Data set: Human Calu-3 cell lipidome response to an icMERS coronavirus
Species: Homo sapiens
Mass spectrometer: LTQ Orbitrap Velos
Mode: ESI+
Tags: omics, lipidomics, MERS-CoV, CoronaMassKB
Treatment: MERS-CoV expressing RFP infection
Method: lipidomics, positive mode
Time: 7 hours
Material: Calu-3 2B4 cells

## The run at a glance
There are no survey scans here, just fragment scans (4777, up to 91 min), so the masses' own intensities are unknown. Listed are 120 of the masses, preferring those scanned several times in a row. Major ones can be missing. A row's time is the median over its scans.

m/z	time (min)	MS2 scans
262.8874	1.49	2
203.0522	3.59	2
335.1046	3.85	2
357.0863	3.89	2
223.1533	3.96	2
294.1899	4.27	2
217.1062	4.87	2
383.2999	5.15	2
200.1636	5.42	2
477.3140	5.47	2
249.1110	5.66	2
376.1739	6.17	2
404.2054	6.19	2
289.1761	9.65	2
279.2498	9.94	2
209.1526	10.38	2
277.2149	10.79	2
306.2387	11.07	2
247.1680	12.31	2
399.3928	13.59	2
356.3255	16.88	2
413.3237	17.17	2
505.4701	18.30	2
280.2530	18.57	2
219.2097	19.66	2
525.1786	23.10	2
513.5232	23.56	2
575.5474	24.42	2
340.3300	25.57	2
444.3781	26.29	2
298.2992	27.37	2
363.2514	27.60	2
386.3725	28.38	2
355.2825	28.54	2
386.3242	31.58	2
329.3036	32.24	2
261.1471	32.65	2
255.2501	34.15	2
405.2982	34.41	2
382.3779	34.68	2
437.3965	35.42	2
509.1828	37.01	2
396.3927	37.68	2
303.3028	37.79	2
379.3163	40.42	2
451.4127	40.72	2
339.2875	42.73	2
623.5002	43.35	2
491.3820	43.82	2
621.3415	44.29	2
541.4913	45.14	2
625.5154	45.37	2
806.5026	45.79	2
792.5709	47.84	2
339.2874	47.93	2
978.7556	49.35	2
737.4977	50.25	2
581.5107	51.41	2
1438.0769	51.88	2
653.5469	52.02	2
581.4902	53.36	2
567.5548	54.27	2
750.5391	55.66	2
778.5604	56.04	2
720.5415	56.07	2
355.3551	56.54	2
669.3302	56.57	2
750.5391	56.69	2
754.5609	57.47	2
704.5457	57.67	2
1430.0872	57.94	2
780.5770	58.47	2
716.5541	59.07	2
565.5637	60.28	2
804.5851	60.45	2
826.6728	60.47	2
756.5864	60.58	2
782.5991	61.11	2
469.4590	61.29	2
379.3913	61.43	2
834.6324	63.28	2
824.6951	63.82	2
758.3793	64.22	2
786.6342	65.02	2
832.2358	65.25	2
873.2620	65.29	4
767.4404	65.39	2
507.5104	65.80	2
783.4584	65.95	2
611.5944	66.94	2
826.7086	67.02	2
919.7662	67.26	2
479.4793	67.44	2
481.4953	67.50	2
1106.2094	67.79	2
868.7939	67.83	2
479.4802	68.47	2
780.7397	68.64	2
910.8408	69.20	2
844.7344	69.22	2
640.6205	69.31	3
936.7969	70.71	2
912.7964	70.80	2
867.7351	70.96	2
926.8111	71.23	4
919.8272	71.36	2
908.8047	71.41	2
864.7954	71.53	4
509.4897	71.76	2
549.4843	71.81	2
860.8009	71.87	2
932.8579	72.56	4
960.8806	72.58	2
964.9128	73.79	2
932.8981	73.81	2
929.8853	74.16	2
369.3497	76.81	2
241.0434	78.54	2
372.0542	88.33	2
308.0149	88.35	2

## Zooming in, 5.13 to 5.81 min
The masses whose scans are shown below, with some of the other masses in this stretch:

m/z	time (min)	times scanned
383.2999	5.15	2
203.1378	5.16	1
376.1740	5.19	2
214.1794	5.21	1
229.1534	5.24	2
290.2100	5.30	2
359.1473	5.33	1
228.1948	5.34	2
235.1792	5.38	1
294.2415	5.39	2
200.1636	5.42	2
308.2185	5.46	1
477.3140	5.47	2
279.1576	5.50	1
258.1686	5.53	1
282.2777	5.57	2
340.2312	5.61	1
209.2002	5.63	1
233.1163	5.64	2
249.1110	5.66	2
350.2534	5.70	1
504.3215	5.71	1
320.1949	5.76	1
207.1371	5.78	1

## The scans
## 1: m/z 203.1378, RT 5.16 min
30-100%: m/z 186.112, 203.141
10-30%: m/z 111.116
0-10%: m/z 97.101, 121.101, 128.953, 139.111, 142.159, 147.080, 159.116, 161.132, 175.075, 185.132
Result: Neutral losses: NH3 to 186.112. Candidate ion formulas, none certain: C9H19N2O3+, score 0.95. If C9H19N2O3+: assigned product ions: 186.112 C9H16NO3+, 111.116 C8H15+. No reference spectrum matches.

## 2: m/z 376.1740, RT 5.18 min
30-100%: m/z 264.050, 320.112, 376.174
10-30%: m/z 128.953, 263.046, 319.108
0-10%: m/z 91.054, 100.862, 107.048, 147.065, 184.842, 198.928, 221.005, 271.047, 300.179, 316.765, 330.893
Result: Ion formula probably C20H26NO6+. This scan alone may not settle the call.
Assigned peaks:
91.054 C7H7+
107.048 C7H7O+
147.065 C6H11O4+
264.050 C12H10NO6+ loss of C8H16
320.112 C16H18NO6+ loss of C4H8
376.174 precursor

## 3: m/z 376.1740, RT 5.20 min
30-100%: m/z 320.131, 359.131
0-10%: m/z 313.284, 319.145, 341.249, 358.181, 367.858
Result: Ion formula probably C20H26NO6+. This scan alone may not settle the call. Much of the strong signal is not assigned to this ion.

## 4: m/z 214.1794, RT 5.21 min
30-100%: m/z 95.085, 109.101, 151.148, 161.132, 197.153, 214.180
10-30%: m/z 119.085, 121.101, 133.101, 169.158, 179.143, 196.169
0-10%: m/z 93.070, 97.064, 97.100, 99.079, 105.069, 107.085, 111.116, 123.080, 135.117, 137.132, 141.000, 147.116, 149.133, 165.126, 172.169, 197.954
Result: Composition C12H24NO2+; not identified further.
Assigned peaks:
93.070 C7H9+
95.085 C7H11+ loss of C5H13NO2
97.064 C6H9O+ loss of C6H15NO
97.100 C7H13+ loss of C5H11NO2
105.069 C8H9+
109.101 C8H13+ loss of C4H11NO2
111.116 C8H15+ loss of C4H9NO2
119.085 C9H11+
121.101 C9H13+
133.101 C10H13+
135.117 C10H15+
137.132 C10H17+ loss of C2H7NO2
147.116 C11H15+
151.148 C11H19+ loss of CH5NO2
161.132 C12H17+ loss of 2 H2O + NH3
169.158 C11H21O+ loss of CH3NO
172.169 C10H22NO+ loss of C2H2O
179.143 C12H19O+ loss of H2O + NH3
196.169 C12H22NO+ loss of H2O
197.153 C12H21O2+ loss of NH3
214.180 precursor

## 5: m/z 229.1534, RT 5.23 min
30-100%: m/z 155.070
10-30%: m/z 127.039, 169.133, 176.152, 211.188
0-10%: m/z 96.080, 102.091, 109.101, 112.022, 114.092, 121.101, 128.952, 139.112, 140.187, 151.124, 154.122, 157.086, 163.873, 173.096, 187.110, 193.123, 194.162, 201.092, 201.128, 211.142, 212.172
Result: Composition C11H21N2O3+; not identified further. This scan alone may not settle the call.
Assigned peaks:
96.080 C6H10N+ loss of C5H11NO3
102.091 C5H12NO+ loss of C6H9NO2
109.101 C8H13+ loss of C3H8N2O3
121.101 C9H13+ loss of C2H8N2O3
127.039 C6H7O3+ loss of C5H14N2
139.112 C9H15O+ loss of C2H6N2O2
154.122 C9H16NO+ loss of C2H5NO2
155.070 C8H11O3+ loss of C3H10N2
157.086 C8H13O3+ loss of C3H8N2
169.133 C9H17N2O+ loss of C2H4O2

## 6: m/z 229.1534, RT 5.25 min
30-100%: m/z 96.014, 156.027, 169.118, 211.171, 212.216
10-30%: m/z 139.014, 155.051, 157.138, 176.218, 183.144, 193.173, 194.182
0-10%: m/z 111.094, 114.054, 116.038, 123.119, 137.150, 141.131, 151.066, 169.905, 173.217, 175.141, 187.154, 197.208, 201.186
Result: Ion formula probably C11H21N2O3+. This scan alone may not settle the call. Much of the strong signal is not assigned to this ion.

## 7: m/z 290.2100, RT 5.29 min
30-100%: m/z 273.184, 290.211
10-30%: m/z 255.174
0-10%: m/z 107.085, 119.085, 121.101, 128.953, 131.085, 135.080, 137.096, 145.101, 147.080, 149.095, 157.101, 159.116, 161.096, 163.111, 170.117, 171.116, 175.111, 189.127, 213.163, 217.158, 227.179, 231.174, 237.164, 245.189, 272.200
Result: Composition C18H28NO2+; not identified further.
Assigned peaks:
145.101 C11H13+ loss of C7H15NO2
161.096 C11H13O+ loss of C7H15NO
163.111 C11H15O+ loss of C7H13NO
170.117 C9H16NO2+ loss of C9H12
175.111 C12H15O+ loss of C6H13NO
189.127 C13H17O+ loss of C5H11NO
237.164 C18H21+ loss of 2 H2O + NH3
245.189 C17H25O+ loss of CH3NO
255.174 C18H23O+ loss of H2O + NH3
272.200 C18H26NO+ loss of H2O
273.184 C18H25O2+ loss of NH3
290.211 precursor

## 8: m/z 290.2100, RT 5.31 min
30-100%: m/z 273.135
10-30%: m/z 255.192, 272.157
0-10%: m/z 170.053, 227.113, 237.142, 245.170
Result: Composition C18H28NO2+; not identified further. This scan alone may not settle the call. Much of the strong signal is not assigned to this ion.

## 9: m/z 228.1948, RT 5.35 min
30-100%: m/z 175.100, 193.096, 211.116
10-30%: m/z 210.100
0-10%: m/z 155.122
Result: Ion formula probably C13H26NO2+. Much of the strong signal is not assigned to this ion.

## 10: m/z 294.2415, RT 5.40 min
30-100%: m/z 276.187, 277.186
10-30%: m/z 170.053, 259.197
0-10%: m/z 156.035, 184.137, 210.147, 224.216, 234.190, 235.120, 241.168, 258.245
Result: Composition C18H32NO2+; not identified further. This scan alone may not settle the call. Much of the strong signal is not assigned to this ion.

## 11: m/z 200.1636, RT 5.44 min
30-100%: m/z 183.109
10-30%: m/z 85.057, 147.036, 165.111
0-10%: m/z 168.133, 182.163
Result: Ion formula probably C11H22NO2+. Much of the strong signal is not assigned to this ion.

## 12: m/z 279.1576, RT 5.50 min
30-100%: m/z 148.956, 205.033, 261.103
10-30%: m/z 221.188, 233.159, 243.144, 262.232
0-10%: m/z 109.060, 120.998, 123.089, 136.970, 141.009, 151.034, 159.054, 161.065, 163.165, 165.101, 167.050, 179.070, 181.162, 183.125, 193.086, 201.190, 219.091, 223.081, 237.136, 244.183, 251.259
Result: Ion formula probably C16H23O4+. Much of the strong signal is not assigned to this ion.

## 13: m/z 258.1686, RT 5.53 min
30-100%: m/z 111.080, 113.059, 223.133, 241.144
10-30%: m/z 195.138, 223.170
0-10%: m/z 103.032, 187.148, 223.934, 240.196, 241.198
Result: Composition C13H24NO4+; not identified further.
Assigned peaks:
111.080 C7H11O+ loss of C6H13NO3
113.059 C6H9O2+ loss of C7H15NO2
195.138 C12H19O2+ loss of CH5NO2
223.133 C13H19O3+ loss of H2O + NH3
241.144 C13H21O4+ loss of NH3

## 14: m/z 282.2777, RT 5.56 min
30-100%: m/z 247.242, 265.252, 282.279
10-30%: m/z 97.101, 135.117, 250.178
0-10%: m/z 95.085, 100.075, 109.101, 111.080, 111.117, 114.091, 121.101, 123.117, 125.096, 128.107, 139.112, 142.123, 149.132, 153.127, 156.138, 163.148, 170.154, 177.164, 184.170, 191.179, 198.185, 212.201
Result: A weak lead: FA 18:1 amide, C18H35NO, [M+H]+.
Assigned peaks:
95.085 C7H11+ loss of C11H25NO
97.101 C7H13+ loss of C11H23NO
100.075 C5H10NO+ loss of C13H26
109.101 C8H13+ loss of C10H23NO
111.080 C7H11O+ loss of C11H25N
111.117 C8H15+ loss of C10H21NO
114.091 C6H12NO+ loss of C12H24
121.101 C9H13+
123.117 C9H15+ loss of C9H21NO
125.096 C8H13O+ loss of C10H23N
128.107 C7H14NO+ loss of C11H22
135.117 C10H15+
139.112 C9H15O+ loss of C9H21N
142.123 C8H16NO+ loss of C10H20
149.132 C11H17+
153.127 C10H17O+ loss of C8H19N
156.138 C9H18NO+ loss of C9H18
170.154 C10H20NO+ loss of C8H16
184.170 C11H22NO+ loss of C7H14
198.185 C12H24NO+ loss of C6H12
212.201 C13H26NO+ loss of C5H10
247.242 C18H31+ loss of H2O + NH3
265.252 C18H33O+ loss of NH3
282.279 precursor

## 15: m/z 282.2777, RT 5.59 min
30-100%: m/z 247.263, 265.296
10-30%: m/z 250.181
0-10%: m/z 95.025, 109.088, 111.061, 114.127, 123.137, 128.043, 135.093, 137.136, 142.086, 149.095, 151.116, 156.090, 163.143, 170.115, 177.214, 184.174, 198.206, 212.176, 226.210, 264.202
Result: Ion formula probably C18H36NO+. Much of the strong signal is not assigned to this ion.

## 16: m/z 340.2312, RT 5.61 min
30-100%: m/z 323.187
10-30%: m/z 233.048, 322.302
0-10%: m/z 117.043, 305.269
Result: Composition C15H34NO7+; not identified further. This scan alone may not settle the call. Much of the strong signal is not assigned to this ion.

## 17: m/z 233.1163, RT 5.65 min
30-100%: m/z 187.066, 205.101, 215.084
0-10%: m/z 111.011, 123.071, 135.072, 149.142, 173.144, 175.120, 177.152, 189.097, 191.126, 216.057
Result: Composition C14H17O3+; not identified further. This scan alone may not settle the call. Much of the strong signal is not assigned to this ion.

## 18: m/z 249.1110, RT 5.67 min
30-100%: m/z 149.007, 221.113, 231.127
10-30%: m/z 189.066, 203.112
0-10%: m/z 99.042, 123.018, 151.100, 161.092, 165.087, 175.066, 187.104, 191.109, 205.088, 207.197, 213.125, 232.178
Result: Composition C14H17O4+; not identified further. This scan alone may not settle the call. Much of the strong signal is not assigned to this ion.

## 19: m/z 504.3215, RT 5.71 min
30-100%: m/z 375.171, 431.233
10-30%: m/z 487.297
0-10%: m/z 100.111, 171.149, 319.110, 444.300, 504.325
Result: Ion formula probably C29H47NO4P+.
Assigned peaks:
319.110 C17H20O4P+ loss of C12H27N
375.171 C21H28O4P+ loss of C8H19N
431.233 C25H36O4P+ loss of C4H11N
487.297 C29H44O4P+ loss of NH3
504.325 precursor
Candidates for C29H43O4P [M+NH4]+, with the chance of each:
CC(C)(C)c1cc2c(c(C(C)(C)C)c1)OP(=O)(O)Oc1c(cc(C(C)(C)C)cc1C(C)(C)C)C2 (0.47)
not listed (0.53)

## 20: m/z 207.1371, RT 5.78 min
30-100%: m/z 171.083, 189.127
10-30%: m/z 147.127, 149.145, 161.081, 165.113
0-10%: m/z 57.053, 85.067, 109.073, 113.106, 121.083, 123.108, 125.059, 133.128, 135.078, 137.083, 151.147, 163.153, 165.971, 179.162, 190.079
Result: Composition C13H19O2+; not identified further.
Assigned peaks:
189.127 C13H17O+ loss of H2O

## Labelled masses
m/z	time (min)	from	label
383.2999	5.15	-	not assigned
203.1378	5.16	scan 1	not assigned
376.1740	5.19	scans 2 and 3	tentatively C20H26NO6+
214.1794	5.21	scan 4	C12H24NO2+
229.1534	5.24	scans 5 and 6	probably C11H21N2O3+
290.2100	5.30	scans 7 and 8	C18H28NO2+
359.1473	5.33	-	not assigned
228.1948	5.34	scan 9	tentatively C13H26NO2+ (the spectrum may be mixed)
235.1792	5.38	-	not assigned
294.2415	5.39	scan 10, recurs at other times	probably C18H32NO2+ (the spectrum may be mixed) (perhaps background, or a peak's tail)
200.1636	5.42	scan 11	tentatively C11H22NO2+ (the spectrum may be mixed)
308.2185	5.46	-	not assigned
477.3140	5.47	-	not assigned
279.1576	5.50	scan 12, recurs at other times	tentatively C16H23O4+ (the spectrum may be mixed) (perhaps background, or a peak's tail)
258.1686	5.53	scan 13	C13H24NO4+
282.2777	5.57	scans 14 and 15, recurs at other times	tentatively FA 18:1 amide, C18H35NO [M+H]+, usually a lab contaminant (perhaps background, or a peak's tail)
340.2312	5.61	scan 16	probably C15H34NO7+ (the spectrum may be mixed)
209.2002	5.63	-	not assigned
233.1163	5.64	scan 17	probably C14H17O3+ (the spectrum may be mixed)
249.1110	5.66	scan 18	probably C14H17O4+ (the spectrum may be mixed)
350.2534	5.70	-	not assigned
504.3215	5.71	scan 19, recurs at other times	tentatively C29H47NO4P+ (perhaps background, or a peak's tail)
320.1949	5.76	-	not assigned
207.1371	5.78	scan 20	C13H19O2+